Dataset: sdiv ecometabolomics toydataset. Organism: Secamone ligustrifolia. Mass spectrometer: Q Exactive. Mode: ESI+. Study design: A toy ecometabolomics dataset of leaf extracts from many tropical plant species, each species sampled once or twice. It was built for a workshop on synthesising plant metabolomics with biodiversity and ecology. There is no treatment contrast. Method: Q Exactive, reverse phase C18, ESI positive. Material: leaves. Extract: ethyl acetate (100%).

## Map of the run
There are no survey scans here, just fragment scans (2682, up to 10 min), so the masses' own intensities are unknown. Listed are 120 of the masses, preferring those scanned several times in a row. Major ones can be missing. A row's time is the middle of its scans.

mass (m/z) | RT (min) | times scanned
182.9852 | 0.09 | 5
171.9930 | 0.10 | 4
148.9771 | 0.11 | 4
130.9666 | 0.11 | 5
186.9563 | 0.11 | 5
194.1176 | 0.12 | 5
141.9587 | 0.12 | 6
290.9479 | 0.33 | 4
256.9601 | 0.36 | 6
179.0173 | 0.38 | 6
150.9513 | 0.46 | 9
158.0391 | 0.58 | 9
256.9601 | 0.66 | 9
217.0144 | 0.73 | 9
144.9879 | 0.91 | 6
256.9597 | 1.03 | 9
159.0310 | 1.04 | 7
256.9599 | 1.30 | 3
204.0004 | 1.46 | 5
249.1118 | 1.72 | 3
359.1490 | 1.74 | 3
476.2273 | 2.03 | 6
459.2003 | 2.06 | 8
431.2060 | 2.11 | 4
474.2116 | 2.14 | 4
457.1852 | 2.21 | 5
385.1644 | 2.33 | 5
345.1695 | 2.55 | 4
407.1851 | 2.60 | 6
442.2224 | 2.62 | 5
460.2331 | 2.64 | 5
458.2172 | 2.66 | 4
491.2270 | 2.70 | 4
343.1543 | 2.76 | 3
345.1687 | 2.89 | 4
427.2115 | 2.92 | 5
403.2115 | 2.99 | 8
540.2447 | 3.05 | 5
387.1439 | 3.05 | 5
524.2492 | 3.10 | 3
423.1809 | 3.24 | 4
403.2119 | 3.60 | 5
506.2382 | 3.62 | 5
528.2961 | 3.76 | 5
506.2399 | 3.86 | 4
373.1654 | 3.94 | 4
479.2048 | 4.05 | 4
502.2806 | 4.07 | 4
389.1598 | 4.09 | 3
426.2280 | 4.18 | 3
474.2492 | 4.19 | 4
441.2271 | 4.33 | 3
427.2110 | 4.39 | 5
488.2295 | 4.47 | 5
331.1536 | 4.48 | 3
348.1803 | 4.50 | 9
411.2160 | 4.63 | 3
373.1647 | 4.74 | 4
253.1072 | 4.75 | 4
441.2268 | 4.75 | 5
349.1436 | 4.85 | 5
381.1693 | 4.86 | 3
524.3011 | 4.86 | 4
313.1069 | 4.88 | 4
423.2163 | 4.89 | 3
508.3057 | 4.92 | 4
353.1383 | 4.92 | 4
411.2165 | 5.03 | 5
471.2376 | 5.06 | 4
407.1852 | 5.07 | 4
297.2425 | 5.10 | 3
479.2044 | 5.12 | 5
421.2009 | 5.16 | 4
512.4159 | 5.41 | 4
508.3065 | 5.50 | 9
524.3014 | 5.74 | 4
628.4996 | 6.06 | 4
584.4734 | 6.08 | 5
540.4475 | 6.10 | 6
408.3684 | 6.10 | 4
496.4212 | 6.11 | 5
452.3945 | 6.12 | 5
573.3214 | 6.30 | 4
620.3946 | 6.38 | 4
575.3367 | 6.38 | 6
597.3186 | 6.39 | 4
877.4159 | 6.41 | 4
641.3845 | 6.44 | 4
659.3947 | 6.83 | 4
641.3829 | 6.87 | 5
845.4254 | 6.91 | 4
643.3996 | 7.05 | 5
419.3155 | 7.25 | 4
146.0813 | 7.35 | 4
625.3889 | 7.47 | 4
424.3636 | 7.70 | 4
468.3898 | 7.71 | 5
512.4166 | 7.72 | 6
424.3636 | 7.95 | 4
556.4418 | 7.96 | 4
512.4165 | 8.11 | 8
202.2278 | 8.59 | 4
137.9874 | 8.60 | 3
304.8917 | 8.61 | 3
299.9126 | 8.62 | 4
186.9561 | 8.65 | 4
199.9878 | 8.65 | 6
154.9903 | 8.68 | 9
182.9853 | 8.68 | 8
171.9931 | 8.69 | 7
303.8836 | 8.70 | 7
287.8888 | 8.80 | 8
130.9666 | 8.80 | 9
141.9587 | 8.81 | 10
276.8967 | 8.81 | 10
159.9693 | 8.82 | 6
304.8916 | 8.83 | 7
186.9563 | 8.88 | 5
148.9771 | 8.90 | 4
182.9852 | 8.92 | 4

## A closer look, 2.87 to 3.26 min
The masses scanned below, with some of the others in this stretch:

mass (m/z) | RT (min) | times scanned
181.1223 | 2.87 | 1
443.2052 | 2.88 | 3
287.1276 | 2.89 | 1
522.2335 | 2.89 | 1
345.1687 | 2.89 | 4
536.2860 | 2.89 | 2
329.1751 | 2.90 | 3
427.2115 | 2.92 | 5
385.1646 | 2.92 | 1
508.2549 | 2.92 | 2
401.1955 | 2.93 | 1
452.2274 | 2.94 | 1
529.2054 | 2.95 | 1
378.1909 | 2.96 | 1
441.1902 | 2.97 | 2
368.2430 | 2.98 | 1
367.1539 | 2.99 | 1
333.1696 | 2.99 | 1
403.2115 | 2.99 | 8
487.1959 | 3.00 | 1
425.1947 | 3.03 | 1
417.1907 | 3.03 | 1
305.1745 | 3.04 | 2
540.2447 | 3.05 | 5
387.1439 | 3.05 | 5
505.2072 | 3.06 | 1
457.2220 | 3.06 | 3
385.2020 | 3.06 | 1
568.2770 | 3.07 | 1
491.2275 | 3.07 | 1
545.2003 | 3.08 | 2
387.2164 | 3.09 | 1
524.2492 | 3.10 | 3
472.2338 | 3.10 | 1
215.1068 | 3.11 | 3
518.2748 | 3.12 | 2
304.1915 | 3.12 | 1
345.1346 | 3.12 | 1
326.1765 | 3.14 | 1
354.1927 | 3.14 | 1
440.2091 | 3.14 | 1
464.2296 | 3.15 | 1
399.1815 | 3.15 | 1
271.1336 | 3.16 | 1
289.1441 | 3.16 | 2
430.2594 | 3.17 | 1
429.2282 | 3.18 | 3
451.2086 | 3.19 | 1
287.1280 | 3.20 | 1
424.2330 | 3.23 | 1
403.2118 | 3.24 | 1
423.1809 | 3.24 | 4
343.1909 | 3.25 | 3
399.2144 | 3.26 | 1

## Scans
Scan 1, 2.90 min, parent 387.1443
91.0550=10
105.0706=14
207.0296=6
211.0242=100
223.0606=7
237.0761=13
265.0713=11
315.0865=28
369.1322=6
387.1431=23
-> Ion formula C21H23O7+; adduct and structure open.
Annotated peaks: 387.1431 precursor | 315.0865 C17H15O6+ (C4H8O lost) | 265.0713 C13H13O6+ | 237.0761 C12H13O5+ | 223.0606 C11H11O5+ | 211.0242 C9H7O6+ | 207.0296 C10H7O5+ | 105.0706 C8H9+ | 91.0550 C7H7+

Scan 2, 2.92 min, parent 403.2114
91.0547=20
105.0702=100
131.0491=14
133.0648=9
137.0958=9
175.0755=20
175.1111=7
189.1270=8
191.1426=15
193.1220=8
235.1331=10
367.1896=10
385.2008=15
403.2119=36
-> C23H31O6+; most likely C23H30O6 as [M+H]+. No structure assigned.
Annotated peaks: 403.2119 precursor | 235.1331 C14H19O3+ | 175.0755 C11H11O2+ | 137.0958 C9H13O+ | 133.0648 C9H9O+ | 131.0491 C9H7O+ | 105.0702 C8H9+ | 91.0547 C7H7+

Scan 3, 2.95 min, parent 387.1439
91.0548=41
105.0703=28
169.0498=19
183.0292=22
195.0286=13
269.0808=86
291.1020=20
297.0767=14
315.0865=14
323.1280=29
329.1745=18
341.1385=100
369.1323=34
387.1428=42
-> Ion formula C21H23O7+; adduct and structure open.
Annotated peaks: 387.1428 precursor | 341.1385 C20H21O5+ (CH2O2 lost) | 323.1280 C20H19O4+ (CH2O2 + H2O lost) | 315.0865 C17H15O6+ (C4H8O lost) | 297.0767 C17H13O5+ (C4H10O2 lost) | 291.1020 C19H15O3+ | 195.0286 C9H7O5+ | 183.0292 C8H7O5+ | 169.0498 C8H9O4+ | 105.0703 C8H9+ | 91.0548 C7H7+

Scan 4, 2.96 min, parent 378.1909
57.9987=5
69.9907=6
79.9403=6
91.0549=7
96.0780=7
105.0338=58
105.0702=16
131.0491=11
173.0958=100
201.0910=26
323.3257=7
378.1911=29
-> By mass alone: 105.0702 C8H9+, 91.0549 C7H7+.

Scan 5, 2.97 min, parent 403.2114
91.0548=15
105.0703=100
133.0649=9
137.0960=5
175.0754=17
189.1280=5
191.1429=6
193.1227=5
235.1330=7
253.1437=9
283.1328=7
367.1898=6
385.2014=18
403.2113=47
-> C23H31O6+; most likely C23H30O6 as [M+H]+. No structure assigned.
Annotated peaks: 403.2113 precursor | 385.2014 C23H29O5+ (H2O lost) | 253.1437 C14H21O4+ | 235.1330 C14H19O3+ | 193.1227 C12H17O2+ | 191.1429 C13H19O+ | 189.1280 C13H17O+ | 175.0754 C11H11O2+ | 137.0960 C9H13O+ | 133.0649 C9H9O+ | 105.0703 C8H9+ | 91.0548 C7H7+

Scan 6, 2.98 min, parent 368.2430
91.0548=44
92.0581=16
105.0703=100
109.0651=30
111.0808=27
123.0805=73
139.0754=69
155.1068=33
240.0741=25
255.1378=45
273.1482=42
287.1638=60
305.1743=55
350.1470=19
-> Ion formula C20H34NO5+; adduct and structure open.
Annotated peaks: 155.1068 C9H15O2+ | 139.0754 C8H11O2+ | 123.0805 C8H11O+ | 111.0808 C7H11O+ | 109.0651 C7H9O+ | 105.0703 C8H9+ | 91.0548 C7H7+

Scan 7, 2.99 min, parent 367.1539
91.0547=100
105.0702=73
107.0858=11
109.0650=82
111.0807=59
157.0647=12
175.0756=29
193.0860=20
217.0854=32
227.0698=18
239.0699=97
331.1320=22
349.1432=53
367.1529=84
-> Tentative formulas, best first: C14H27N2O7S+ 0.10. By mass alone: 111.0807 C7H11O+, 109.0650 C7H9O+, 107.0858 C8H11+, 105.0702 C8H9+, 91.0547 C7H7+. Commonly read as 91.0547 (benzyl or tropylium), though other structures fit.

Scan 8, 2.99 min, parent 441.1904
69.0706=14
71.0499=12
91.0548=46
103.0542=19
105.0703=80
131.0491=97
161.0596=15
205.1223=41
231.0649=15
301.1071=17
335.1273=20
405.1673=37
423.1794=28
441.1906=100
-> C25H29O7+; most likely C25H28O7 as [M+H]+. No structure assigned.
Annotated peaks: 441.1906 precursor | 301.1071 C17H17O5+ | 205.1223 C13H17O2+ | 161.0596 C10H9O2+ | 131.0491 C9H7O+ | 105.0703 C8H9+ | 103.0542 C8H7+ | 91.0548 C7H7+ | 71.0499 C4H7O+ | 69.0706 C5H9+

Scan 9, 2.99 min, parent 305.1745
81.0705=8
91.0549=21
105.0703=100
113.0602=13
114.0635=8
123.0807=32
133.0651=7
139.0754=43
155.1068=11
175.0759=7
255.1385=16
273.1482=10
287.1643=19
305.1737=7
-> Ion formula C18H25O4+; adduct and structure open.
Annotated peaks: 305.1737 precursor | 287.1643 C18H23O3+ (H2O lost) | 255.1385 C17H19O2+ | 175.0759 C11H11O2+ | 155.1068 C9H15O2+ | 139.0754 C8H11O2+ | 133.0651 C9H9O+ | 123.0807 C8H11O+ | 113.0602 C6H9O2+ | 105.0703 C8H9+ | 91.0549 C7H7+ | 81.0705 C6H9+

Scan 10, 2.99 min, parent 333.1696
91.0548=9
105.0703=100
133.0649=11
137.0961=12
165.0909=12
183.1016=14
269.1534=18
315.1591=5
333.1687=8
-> Ion formula C19H25O5+; adduct and structure open.
Annotated peaks: 333.1687 precursor | 315.1591 C19H23O4+ (H2O lost) | 183.1016 C10H15O3+ | 165.0909 C10H13O2+ | 137.0961 C9H13O+ | 133.0649 C9H9O+ | 105.0703 C8H9+ | 91.0548 C7H7+

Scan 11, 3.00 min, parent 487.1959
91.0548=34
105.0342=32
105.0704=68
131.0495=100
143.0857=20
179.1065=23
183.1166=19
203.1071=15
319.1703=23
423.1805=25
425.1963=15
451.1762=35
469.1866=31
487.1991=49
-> Best ion formula, uncertain: C26H31O9+.
Annotated peaks: 487.1991 precursor | 469.1866 C26H29O8+ (H2O lost) | 451.1762 C26H27O7+ (2 H2O lost) | 425.1963 C25H29O6+ (CH2O3 lost) | 423.1805 C25H27O6+ (CH2O2 + H2O lost) | 319.1703 C22H23O2+ | 203.1071 C13H15O2+ | 183.1166 C14H15+ | 179.1065 C11H15O2+ | 143.0857 C11H11+ | 131.0495 C9H7O+ | 105.0704 C8H9+ | 105.0342 C7H5O+ | 91.0548 C7H7+

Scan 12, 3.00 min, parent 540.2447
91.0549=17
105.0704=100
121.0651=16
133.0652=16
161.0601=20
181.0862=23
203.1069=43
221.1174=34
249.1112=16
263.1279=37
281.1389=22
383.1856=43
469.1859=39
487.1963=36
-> C26H38NO11+; most likely C26H34O11 as [M+NH4]+. No structure assigned.
Annotated peaks: 487.1963 C26H31O9+ (2 H2O + NH3 lost) | 469.1859 C26H29O8+ | 383.1856 C23H27O5+ | 281.1389 C15H21O5+ | 263.1279 C15H19O4+ | 221.1174 C13H17O3+ | 203.1069 C13H15O2+ | 181.0862 C10H13O3+ | 161.0601 C10H9O2+ | 133.0652 C9H9O+ | 121.0651 C8H9O+ | 105.0704 C8H9+ | 91.0549 C7H7+

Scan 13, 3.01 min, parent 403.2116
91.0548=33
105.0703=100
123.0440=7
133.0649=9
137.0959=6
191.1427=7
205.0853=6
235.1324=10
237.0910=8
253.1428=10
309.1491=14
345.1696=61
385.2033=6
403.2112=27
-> C23H31O6+; most likely C23H30O6 as [M+H]+. No structure assigned.
Annotated peaks: 403.2112 precursor | 385.2033 C23H29O5+ (H2O lost) | 309.1491 C20H21O3+ | 137.0959 C9H13O+ | 133.0649 C9H9O+ | 123.0440 C7H7O2+ | 105.0703 C8H9+ | 91.0548 C7H7+

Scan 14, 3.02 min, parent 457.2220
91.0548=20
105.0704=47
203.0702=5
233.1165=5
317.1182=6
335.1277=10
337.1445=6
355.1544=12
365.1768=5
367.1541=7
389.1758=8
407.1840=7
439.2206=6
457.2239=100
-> Best ion formula, uncertain: C26H33O7+.
Annotated peaks: 457.2239 precursor | 389.1758 C25H25O4+ | 367.1541 C22H23O5+ (C4H10O2 lost) | 365.1768 C23H25O4+ (C3H8O3 lost) | 355.1544 C21H23O5+ | 337.1445 C21H21O4+ | 203.0702 C12H11O3+ | 105.0704 C8H9+ | 91.0548 C7H7+

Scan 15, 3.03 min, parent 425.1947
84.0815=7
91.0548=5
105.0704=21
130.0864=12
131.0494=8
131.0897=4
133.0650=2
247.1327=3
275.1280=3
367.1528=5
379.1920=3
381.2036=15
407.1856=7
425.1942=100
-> Precursor loses H2O to 407.1856, CH2O2 to 379.1920. By mass alone: 105.0704 C8H9+, 91.0548 C7H7+, 84.0815 C5H10N+. Commonly read as 91.0548 (benzyl or tropylium), 84.0815 (lysine or pipecolate immonium), though other structures fit.

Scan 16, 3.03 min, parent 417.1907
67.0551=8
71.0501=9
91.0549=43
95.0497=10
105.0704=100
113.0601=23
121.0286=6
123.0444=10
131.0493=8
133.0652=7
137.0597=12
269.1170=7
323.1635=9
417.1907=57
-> Best ion formula, uncertain: C23H29O7+.
Annotated peaks: 417.1907 precursor | 137.0597 C8H9O2+ | 133.0652 C9H9O+ | 131.0493 C9H7O+ | 123.0444 C7H7O2+ | 121.0286 C7H5O2+ | 113.0601 C6H9O2+ | 105.0704 C8H9+ | 95.0497 C6H7O+ | 91.0549 C7H7+ | 71.0501 C4H7O+ | 67.0551 C5H7+

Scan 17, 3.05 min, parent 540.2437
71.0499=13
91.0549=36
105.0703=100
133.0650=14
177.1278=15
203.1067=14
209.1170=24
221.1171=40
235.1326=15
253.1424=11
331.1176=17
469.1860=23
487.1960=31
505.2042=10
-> C26H38NO11+; most likely C26H34O11 as [M+NH4]+. No structure assigned.
Annotated peaks: 469.1860 C26H29O8+ | 203.1067 C13H15O2+ | 177.1278 C12H17O+ | 133.0650 C9H9O+ | 105.0703 C8H9+ | 91.0549 C7H7+ | 71.0499 C4H7O+

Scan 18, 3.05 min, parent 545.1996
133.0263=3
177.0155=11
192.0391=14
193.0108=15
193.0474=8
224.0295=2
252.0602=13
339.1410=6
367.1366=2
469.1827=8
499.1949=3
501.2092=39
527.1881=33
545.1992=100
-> Comes out with scan 12, and the two masses fit one molecule, C26H34O11, as [M+NH4]+ there and [M+Na]+ here. So this ion is probably C26H34NaO11+.

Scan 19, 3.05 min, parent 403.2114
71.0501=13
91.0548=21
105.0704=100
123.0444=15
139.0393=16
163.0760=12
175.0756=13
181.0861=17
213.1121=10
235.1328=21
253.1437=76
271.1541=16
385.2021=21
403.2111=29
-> Ion formula C23H31O6+; adduct and structure open.
Annotated peaks: 403.2111 precursor | 385.2021 C23H29O5+ (H2O lost) | 271.1541 C14H23O5+ | 253.1437 C14H21O4+ | 213.1121 C11H17O4+ | 181.0861 C10H13O3+ | 175.0756 C11H11O2+ | 163.0760 C10H11O2+ | 139.0393 C7H7O3+ | 123.0444 C7H7O2+ | 105.0704 C8H9+ | 91.0548 C7H7+ | 71.0501 C4H7O+

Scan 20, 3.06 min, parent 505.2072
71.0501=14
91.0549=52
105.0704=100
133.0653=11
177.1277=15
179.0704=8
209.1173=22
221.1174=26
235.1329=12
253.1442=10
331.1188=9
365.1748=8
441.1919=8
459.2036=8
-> Comes out with scan 12, and the two masses fit one molecule, C26H34O11, as [M+NH4]+ there and [M+H-H2O]+ here. The ion is then C26H33O10+.
Annotated peaks: 459.2036 C25H31O8+ (CH2O2 lost) | 441.1919 C25H29O7+ (CH2O2 + H2O lost) | 365.1748 C23H25O4+ | 331.1188 C18H19O6+ | 253.1442 C14H21O4+ | 235.1329 C14H19O3+ | 221.1174 C13H17O3+ | 209.1173 C12H17O3+ | 179.0704 C10H11O3+ | 177.1277 C12H17O+ | 133.0653 C9H9O+ | 105.0704 C8H9+ | 91.0549 C7H7+ | 71.0501 C4H7O+

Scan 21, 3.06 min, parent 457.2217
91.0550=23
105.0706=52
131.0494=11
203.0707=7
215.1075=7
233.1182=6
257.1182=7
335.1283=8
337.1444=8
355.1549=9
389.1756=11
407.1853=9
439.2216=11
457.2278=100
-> Tentative formulas, best first: C26H33O7+ 0.73. Under C26H33O7+: assigned ions: 407.1853 C25H27O5+, 389.1756 C25H25O4+, 355.1549 C21H23O5+, 337.1444 C21H21O4+, 257.1182 C16H17O3+, 233.1182 C14H17O3+, 215.1075 C14H15O2+, 203.0707 C12H11O3+, 131.0494 C9H7O+, 105.0706 C8H9+, 91.0550 C7H7+.

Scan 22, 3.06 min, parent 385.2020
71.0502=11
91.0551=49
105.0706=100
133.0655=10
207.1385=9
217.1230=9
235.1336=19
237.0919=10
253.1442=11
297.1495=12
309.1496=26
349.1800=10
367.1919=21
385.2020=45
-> Best ion formula, uncertain: C23H29O5+.
Annotated peaks: 385.2020 precursor | 367.1919 C23H27O4+ (H2O lost) | 349.1800 C23H25O3+ (2 H2O lost) | 309.1496 C20H21O3+ (C3H8O2 lost) | 297.1495 C19H21O3+ (C4H8O2 lost) | 253.1442 C14H21O4+ | 237.0919 C16H13O2+ | 235.1336 C14H19O3+ | 217.1230 C14H17O2+ | 207.1385 C13H19O2+ | 133.0655 C9H9O+ | 105.0706 C8H9+ | 91.0551 C7H7+ | 71.0502 C4H7O+

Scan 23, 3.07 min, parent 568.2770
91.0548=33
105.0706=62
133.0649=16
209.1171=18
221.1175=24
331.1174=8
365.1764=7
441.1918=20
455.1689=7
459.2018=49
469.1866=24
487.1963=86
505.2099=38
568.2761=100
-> By mass alone: 105.0706 C8H9+, 91.0548 C7H7+. Commonly read as 91.0548 (benzyl or tropylium), though other structures fit.

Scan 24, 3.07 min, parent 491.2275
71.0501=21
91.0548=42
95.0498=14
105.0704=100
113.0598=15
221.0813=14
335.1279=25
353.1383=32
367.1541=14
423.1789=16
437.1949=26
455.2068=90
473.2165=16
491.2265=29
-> Ion formula C26H35O9+; adduct and structure open.
Annotated peaks: 491.2265 precursor | 455.2068 C26H31O7+ (2 H2O lost) | 221.0813 C12H13O4+ | 113.0598 C6H9O2+ | 105.0704 C8H9+ | 95.0498 C6H7O+ | 91.0548 C7H7+ | 71.0501 C4H7O+

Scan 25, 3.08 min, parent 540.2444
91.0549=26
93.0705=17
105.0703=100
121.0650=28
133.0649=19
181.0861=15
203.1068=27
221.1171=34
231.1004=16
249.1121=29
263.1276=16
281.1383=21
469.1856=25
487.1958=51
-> C26H38NO11+; most likely C26H34O11 as [M+NH4]+. No structure assigned.
Annotated peaks: 281.1383 C15H21O5+ | 203.1068 C13H15O2+ | 181.0861 C10H13O3+ | 133.0649 C9H9O+ | 121.0650 C8H9O+ | 105.0703 C8H9+ | 93.0705 C7H9+ | 91.0549 C7H7+

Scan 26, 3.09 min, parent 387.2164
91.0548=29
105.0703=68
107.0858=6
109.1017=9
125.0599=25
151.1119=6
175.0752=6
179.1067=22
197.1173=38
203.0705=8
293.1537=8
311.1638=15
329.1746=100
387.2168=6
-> C23H31O5+; most likely C23H30O5 as [M+H]+. No structure assigned.
Annotated peaks: 387.2168 precursor | 293.1537 C20H21O2+ | 203.0705 C12H11O3+ | 197.1173 C11H17O3+ | 179.1067 C11H15O2+ | 175.0752 C11H11O2+ | 151.1119 C10H15O+ | 125.0599 C7H9O2+ | 109.1017 C8H13+ | 107.0858 C8H11+ | 105.0703 C8H9+ | 91.0548 C7H7+

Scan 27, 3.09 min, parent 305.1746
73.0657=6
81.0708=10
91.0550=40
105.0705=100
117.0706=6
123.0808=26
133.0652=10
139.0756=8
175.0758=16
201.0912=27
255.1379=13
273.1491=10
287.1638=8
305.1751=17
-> Ion formula C18H25O4+; adduct and structure open.
Annotated peaks: 305.1751 precursor | 273.1491 C17H21O3+ (CH4O lost) | 201.0912 C13H13O2+ | 175.0758 C11H11O2+ | 139.0756 C8H11O2+ | 133.0652 C9H9O+ | 123.0808 C8H11O+ | 117.0706 C9H9+ | 105.0705 C8H9+ | 91.0550 C7H7+ | 81.0708 C6H9+ | 73.0657 C4H9O+

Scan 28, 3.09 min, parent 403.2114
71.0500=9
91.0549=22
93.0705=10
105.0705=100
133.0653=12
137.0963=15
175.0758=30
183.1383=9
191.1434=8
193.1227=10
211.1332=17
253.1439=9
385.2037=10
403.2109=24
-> Ion formula C23H31O6+; adduct and structure open.
Annotated peaks: 403.2109 precursor | 385.2037 C23H29O5+ (H2O lost) | 253.1439 C14H21O4+ | 211.1332 C12H19O3+ | 193.1227 C12H17O2+ | 191.1434 C13H19O+ | 183.1383 C11H19O2+ | 175.0758 C11H11O2+ | 137.0963 C9H13O+ | 133.0653 C9H9O+ | 105.0705 C8H9+ | 93.0705 C7H9+ | 91.0549 C7H7+ | 71.0500 C4H7O+

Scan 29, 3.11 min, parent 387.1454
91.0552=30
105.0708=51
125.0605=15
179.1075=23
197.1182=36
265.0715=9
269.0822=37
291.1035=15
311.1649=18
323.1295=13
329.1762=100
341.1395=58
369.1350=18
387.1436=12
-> Best ion formula, uncertain: C21H23O7+. This scan alone may not settle the call.
Annotated peaks: 387.1436 precursor | 369.1350 C21H21O6+ (H2O lost) | 341.1395 C20H21O5+ (CH2O2 lost) | 323.1295 C20H19O4+ (CH2O2 + H2O lost) | 291.1035 C19H15O3+ | 269.0822 C16H13O4+ | 265.0715 C13H13O6+ | 197.1182 C11H17O3+ | 179.1075 C11H15O2+ | 125.0605 C7H9O2+ | 105.0708 C8H9+ | 91.0552 C7H7+

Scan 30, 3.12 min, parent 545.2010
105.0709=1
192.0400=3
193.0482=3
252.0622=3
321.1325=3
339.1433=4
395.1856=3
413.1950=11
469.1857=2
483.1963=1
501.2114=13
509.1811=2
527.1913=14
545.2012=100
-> Appears at about the same time as scan 12, and together they fit one molecule, C26H34O11, as [M+NH4]+ there and [M+Na]+ here. That would make the ion C26H34NaO11+.
Annotated peaks: 545.2012 precursor | 527.1913 C26H32NaO10+ (H2O lost) | 501.2114 C25H34NaO9+ (CO2 lost) | 413.1950 C22H30NaO6+ | 339.1433 C15H24NaO7+ | 321.1325 C15H22NaO6+ | 252.0622 C10H13NaO6+• | 193.0482 C8H10NaO4+ | 192.0400 C8H9NaO4+• | 105.0709 C8H9+

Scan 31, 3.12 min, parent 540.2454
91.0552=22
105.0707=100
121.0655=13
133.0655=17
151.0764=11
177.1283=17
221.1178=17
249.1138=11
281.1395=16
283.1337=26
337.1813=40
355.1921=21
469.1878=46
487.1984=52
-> C26H38NO11+; most likely C26H34O11 as [M+NH4]+. No structure assigned.
Annotated peaks: 487.1984 C26H31O9+ (2 H2O + NH3 lost) | 469.1878 C26H29O8+ | 355.1921 C22H27O4+ | 283.1337 C18H19O3+ | 281.1395 C15H21O5+ | 249.1138 C14H17O4+ | 221.1178 C13H17O3+ | 177.1283 C12H17O+ | 151.0764 C9H11O2+ | 133.0655 C9H9O+ | 121.0655 C8H9O+ | 105.0707 C8H9+ | 91.0552 C7H7+

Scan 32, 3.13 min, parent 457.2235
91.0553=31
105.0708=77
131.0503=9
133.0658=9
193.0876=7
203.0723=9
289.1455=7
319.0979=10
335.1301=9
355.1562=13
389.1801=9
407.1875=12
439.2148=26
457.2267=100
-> Precursor loses H2O to 439.2148. By mass alone: 105.0708 C8H9+, 91.0553 C7H7+. Commonly read as 91.0553 (benzyl or tropylium), though other structures fit.

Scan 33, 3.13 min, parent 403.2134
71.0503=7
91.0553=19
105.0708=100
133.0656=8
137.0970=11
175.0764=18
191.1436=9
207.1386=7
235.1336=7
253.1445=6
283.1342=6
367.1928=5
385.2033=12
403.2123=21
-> C23H31O6+; most likely C23H30O6 as [M+H]+. No structure assigned.
Annotated peaks: 403.2123 precursor | 385.2033 C23H29O5+ (H2O lost) | 367.1928 C23H27O4+ (2 H2O lost) | 283.1342 C18H19O3+ | 253.1445 C14H21O4+ | 235.1336 C14H19O3+ | 207.1386 C13H19O2+ | 191.1436 C13H19O+ | 175.0764 C11H11O2+ | 137.0970 C9H13O+ | 133.0656 C9H9O+ | 105.0708 C8H9+ | 91.0553 C7H7+ | 71.0503 C4H7O+

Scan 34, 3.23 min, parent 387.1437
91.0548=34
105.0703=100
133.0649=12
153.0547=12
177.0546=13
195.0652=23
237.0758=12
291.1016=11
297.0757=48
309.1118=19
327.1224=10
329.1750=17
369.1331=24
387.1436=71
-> C21H23O7+; most likely C21H22O7 as [M+H]+. No structure assigned.
Annotated peaks: 387.1436 precursor | 291.1016 C19H15O3+ | 237.0758 C12H13O5+ | 195.0652 C10H11O4+ | 177.0546 C10H9O3+ | 153.0547 C8H9O3+ | 133.0649 C9H9O+ | 105.0703 C8H9+ | 91.0548 C7H7+

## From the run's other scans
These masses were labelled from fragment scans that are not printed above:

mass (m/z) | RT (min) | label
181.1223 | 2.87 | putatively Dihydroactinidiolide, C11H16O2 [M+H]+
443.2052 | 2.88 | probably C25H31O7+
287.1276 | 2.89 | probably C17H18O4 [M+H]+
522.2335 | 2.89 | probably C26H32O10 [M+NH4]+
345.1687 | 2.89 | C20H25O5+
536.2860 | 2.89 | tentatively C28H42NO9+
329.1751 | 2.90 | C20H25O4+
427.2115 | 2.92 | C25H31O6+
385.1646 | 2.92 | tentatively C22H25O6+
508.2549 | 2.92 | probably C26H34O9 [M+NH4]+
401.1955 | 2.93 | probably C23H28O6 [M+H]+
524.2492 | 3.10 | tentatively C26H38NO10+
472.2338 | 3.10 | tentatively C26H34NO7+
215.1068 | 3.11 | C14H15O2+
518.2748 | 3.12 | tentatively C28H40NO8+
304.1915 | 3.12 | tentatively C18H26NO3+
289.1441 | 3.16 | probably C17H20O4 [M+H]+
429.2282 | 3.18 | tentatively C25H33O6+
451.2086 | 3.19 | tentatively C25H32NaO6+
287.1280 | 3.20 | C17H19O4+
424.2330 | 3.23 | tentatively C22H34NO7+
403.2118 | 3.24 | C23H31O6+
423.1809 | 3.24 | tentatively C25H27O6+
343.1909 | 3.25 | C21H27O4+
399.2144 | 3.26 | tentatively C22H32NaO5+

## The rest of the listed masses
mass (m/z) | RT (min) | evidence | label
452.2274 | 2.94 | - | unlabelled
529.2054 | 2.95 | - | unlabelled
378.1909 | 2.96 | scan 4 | unlabelled
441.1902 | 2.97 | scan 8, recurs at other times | probably C25H28O7 [M+H]+ (perhaps background, or a peak's tail)
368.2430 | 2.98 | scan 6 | C20H34NO5+
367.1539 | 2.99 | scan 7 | unlabelled
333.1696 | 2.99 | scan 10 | C19H25O5+
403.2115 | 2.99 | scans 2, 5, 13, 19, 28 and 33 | probably C23H30O6 [M+H]+
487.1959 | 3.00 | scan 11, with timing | probably [M+H-2H2O]+ of the molecule that gives 540.2447 (C26H34O11)
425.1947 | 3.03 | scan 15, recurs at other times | unlabelled (perhaps background, or a peak's tail)
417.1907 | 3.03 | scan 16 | tentatively C23H29O7+
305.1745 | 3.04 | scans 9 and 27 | C18H25O4+
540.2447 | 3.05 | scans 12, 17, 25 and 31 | probably C26H34O11 [M+NH4]+
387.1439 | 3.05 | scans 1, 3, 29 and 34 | probably C21H22O7 [M+H]+
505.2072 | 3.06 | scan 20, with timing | probably [M+H-H2O]+ of the molecule that gives 540.2447 (C26H34O11)
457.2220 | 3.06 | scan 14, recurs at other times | tentatively C26H33O7+ (perhaps background, or a peak's tail)
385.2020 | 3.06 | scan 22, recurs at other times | tentatively C23H29O5+ (perhaps background, or a peak's tail)
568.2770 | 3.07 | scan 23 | unlabelled
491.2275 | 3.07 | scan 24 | C26H35O9+
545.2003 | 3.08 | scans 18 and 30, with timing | probably [M+Na]+ of the molecule that gives 540.2447 (C26H34O11)
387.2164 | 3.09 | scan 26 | probably C23H30O5 [M+H]+
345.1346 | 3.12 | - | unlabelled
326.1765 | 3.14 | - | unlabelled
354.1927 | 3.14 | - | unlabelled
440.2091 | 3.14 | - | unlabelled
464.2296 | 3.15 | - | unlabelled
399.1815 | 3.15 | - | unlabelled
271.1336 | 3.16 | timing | probably [M+H-H2O]+ of the molecule that gives 289.1441 (C17H20O4)
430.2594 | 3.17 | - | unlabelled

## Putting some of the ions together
- At 3.05 min, 4 masses probably come from one molecule, C26H34O11: 540.2447 [M+NH4]+, 545.2003 [M+Na]+, 505.2072 [M+H-H2O]+ and 487.1959 [M+H-2H2O]+.
- At 3.16 min, 2 masses probably come from one molecule, C17H20O4: 289.1441 [M+H]+ and 271.1336 [M+H-H2O]+.